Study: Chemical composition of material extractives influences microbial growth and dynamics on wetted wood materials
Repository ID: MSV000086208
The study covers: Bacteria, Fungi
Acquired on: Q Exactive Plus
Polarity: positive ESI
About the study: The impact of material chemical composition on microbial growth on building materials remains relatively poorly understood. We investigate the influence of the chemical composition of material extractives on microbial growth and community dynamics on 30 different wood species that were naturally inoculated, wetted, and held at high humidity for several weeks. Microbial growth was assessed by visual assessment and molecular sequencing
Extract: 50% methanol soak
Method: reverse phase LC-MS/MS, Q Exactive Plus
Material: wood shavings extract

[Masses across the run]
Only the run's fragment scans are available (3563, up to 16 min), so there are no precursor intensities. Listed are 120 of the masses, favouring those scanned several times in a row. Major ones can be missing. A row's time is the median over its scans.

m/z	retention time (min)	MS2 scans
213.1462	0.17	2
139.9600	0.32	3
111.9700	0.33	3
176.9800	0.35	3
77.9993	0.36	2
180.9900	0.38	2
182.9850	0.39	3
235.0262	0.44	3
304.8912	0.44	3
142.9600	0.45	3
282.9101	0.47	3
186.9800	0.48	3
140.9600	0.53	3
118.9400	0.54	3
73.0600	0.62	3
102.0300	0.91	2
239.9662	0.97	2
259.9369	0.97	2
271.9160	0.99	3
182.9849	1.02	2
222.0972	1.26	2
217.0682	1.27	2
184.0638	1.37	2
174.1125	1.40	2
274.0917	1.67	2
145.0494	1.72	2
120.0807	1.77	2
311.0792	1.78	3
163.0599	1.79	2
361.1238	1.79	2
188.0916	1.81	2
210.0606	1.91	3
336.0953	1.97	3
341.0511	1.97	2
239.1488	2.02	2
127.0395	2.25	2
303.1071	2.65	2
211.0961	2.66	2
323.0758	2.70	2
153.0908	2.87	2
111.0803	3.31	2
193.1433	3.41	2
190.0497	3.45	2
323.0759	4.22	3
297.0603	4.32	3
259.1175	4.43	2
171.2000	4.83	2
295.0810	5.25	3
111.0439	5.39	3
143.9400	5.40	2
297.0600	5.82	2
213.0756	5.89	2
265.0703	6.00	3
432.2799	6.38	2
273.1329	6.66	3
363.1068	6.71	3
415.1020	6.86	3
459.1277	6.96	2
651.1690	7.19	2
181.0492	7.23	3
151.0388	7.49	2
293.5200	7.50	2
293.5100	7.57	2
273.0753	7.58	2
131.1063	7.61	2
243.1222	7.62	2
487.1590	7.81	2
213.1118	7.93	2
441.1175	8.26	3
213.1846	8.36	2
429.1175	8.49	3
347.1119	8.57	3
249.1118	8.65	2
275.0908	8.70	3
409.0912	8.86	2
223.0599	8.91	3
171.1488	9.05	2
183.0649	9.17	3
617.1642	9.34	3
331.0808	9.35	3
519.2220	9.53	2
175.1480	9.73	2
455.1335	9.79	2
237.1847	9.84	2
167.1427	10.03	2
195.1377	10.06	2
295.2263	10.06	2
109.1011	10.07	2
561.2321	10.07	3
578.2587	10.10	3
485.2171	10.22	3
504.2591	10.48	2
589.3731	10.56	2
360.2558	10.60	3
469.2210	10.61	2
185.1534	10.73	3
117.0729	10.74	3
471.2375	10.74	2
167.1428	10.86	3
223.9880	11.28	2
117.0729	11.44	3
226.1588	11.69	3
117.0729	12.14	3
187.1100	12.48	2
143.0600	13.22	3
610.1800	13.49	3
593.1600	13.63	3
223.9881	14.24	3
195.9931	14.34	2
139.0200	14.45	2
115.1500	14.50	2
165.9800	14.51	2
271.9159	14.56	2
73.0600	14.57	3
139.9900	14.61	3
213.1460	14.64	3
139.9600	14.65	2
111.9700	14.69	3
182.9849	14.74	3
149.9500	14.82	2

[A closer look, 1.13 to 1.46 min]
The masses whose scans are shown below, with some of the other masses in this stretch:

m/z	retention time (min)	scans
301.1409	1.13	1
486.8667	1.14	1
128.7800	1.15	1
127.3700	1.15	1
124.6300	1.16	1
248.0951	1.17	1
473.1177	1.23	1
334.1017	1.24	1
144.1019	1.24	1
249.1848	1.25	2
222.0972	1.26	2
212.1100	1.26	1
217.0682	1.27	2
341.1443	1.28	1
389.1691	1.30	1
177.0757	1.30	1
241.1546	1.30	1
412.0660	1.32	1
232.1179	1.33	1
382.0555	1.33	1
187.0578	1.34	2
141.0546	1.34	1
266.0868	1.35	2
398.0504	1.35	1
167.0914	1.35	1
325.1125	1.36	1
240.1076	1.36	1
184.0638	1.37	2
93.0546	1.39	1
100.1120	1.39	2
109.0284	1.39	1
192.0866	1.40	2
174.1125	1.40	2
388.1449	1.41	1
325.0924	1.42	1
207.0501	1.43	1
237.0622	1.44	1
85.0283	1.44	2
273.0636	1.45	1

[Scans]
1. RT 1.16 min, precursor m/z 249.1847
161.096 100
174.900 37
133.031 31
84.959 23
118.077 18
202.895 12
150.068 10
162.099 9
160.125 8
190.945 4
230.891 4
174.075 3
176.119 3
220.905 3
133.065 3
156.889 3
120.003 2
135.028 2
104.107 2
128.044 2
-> Likely formula C16H24O2 ([M+H]+, ion C16H25O2+). Estimated probability 0.84.

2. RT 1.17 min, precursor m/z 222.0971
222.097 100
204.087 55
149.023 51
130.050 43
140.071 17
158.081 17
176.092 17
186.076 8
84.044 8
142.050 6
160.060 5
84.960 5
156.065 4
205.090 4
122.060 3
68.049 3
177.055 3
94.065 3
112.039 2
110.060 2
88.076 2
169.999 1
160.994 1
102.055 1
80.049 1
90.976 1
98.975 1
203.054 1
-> Peaks explained: 204.087 C8H14NO5+, 186.076 C8H12NO4+, 176.092 C7H14NO4+, 158.081 C7H12NO3+, 140.071 C7H10NO2+, 130.050 C5H8NO3+. Likely formula C8H15NO6 ([M+H]+, ion C8H16NO6+). Estimated probability 0.96.
Candidates for C8H15NO6 [M+H]+, with the chance of each: O=C(O)C1CC(O)C(O)C(C(O)CO)N1: 18% | CC(NC(CCC(=O)O)C(=O)O)C(O)O (in silico): 3% | none of these: 79%

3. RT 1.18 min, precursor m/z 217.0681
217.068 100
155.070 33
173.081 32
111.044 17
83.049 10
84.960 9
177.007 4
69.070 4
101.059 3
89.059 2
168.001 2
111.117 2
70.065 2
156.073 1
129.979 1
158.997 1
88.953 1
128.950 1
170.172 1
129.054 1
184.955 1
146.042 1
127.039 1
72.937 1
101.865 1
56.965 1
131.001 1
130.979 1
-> Ion formula C7H14NaO6+; adduct and structure open. Another ion of the same compound would help confirm this.

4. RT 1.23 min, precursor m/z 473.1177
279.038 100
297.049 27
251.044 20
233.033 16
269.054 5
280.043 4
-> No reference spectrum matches. Ranked ion formulas (unconfirmed): C22H21N2O10+, score 0.16.

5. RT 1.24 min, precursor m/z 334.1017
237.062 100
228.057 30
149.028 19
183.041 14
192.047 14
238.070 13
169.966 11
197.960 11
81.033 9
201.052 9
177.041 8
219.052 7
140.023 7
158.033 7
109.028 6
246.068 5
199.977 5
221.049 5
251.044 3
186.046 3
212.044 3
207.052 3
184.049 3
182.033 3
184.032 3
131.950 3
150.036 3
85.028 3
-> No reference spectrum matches. Ranked ion formulas (unconfirmed): C16H17FN3O2S+, score 0.29.

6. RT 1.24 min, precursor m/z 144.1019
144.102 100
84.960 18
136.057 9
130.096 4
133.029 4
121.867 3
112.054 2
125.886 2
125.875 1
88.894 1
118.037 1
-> Tentative composition C7H14NO2+.

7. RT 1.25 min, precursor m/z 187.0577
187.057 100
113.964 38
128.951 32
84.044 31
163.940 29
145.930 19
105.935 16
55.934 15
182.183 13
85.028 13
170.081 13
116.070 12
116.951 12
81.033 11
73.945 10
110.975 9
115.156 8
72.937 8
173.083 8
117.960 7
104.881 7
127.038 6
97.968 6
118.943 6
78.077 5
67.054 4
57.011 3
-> Tentative composition C6H12NaO5+. Another ion of the same compound would help confirm this. Some main peaks are unassigned, so the spectrum may be mixed.

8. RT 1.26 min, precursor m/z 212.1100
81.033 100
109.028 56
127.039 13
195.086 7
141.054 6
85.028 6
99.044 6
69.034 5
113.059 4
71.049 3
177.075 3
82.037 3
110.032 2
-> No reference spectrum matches. No formula scored well. Small ions: 69.034 C4H5O+.

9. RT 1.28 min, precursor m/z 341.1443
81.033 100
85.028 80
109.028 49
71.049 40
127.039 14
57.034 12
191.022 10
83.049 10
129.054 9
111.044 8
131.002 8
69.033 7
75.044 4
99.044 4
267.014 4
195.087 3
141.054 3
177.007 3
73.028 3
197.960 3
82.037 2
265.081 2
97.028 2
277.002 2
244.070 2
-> Fragment formulas: 109.028 C6H5O2+, 85.028 C4H5O2+, 81.033 C5H5O+, 71.049 C4H7O+. Likely formula C13H24O10 ([M+H]+, ion C13H25O10+). Estimated probability 0.98. Class: Organooxygen compounds.

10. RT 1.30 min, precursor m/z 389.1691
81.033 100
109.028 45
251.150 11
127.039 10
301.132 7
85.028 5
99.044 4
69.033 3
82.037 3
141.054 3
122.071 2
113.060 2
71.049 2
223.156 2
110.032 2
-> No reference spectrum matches. Ranked ion formulas (unconfirmed): C20H25N2O6+, score 0.21. Small ions: 127.039 C6H7O3+, 109.028 C6H5O2+, 81.033 C5H5O+.

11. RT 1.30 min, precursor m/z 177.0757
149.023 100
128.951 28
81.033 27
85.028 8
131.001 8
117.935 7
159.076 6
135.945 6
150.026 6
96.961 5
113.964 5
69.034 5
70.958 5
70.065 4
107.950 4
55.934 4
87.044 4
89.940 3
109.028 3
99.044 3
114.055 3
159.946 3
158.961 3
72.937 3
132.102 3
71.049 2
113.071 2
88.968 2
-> Assigned product ions: 85.028 C4H5O2+, 81.033 C5H5O+, 69.034 C4H5O+. Tentative composition C7H13O5+. Some main peaks are unassigned, so the spectrum may be mixed.

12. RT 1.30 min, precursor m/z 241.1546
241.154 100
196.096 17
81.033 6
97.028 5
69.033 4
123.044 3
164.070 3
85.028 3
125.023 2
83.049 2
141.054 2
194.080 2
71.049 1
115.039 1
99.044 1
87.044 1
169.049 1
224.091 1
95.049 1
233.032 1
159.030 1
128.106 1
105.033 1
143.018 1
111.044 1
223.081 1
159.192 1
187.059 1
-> Likely formula C12H20N2O3 ([M+H]+, ion C12H21N2O3+). Estimated probability 0.71.

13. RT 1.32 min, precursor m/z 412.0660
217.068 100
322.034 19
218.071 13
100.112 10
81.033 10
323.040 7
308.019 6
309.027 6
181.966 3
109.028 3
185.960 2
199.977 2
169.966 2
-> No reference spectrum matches. No formula scored well. Small ions: 100.112 C6H14N+, 81.033 C5H5O+.

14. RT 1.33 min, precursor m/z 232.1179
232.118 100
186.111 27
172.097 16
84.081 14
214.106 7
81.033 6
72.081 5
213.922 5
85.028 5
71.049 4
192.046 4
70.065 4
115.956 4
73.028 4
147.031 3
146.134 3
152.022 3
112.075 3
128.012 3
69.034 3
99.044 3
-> Ion formula C10H18NO5+; adduct and structure open. Estimated probability 0.95.

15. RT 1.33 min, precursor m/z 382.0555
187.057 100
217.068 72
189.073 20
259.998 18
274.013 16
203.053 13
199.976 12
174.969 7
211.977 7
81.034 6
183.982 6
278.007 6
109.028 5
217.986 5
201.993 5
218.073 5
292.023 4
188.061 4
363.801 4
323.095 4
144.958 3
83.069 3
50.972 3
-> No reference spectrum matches. Ranked ion formulas (unconfirmed): C14H17NNaO8S+, score 0.08. Small ions: 81.034 C5H5O+.

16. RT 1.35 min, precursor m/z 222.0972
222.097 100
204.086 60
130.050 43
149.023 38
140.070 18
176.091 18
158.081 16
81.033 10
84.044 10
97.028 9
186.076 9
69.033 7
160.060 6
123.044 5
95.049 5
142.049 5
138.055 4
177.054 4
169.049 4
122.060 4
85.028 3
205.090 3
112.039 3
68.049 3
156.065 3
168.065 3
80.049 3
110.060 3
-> Likely formula C8H15NO6 ([M+H]+, ion C8H16NO6+). Estimated probability 0.98.
Candidates for C8H15NO6 [M+H]+, with the chance of each: O=C(O)C1CC(O)C(O)C(C(O)CO)N1: 18% | CC(NC(CCC(=O)O)C(=O)O)C(O)O (in silico): 3% | none of these: 79%

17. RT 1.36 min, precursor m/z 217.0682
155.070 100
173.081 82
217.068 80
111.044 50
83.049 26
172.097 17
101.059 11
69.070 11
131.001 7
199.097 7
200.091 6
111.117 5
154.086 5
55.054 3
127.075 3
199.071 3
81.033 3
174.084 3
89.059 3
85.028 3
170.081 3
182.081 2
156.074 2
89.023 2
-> Ion formula C7H14NaO6+; adduct and structure open. Another ion of the same compound would help confirm this.

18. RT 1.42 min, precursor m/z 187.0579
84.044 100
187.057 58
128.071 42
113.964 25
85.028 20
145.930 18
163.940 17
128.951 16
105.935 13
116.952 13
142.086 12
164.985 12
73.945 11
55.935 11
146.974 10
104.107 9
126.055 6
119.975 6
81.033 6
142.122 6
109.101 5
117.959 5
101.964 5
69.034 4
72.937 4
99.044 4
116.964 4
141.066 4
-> Tentative composition C6H12NaO5+. Another ion of the same compound would help confirm this. Some main peaks are unassigned, so the spectrum may be mixed.

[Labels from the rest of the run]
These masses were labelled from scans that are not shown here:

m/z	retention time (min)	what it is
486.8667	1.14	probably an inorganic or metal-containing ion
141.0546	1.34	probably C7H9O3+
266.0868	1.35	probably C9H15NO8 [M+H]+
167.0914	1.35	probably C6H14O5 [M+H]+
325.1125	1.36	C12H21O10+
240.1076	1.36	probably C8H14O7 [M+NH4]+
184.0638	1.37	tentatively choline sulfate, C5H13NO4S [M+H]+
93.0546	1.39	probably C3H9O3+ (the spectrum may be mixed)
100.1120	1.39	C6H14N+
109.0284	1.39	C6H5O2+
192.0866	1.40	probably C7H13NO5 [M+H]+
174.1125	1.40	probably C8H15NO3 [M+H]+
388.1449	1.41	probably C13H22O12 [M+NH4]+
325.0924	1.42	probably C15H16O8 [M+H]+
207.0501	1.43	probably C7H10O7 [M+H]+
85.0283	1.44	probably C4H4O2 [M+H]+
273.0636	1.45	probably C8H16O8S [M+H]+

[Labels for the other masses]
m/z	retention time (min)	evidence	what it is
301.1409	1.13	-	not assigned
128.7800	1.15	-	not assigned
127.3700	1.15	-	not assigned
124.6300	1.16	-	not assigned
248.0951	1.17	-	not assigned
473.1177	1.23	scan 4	not assigned
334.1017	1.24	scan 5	not assigned
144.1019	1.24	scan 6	tentatively C7H14NO2+
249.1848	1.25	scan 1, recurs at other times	probably C16H24O2 [M+H]+ (perhaps background, or a peak's tail)
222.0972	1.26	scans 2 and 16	probably C8H15NO6 [M+H]+
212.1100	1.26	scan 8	not assigned
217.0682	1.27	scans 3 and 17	probably C7H14NaO6+
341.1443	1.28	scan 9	probably C13H24O10 [M+H]+
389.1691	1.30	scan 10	not assigned
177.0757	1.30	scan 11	tentatively C7H13O5+ (the spectrum may be mixed)
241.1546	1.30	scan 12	probably C12H20N2O3 [M+H]+
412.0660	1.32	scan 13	not assigned
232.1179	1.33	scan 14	C10H18NO5+
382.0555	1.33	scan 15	not assigned
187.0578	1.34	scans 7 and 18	tentatively C6H12NaO5+ (the spectrum may be mixed)
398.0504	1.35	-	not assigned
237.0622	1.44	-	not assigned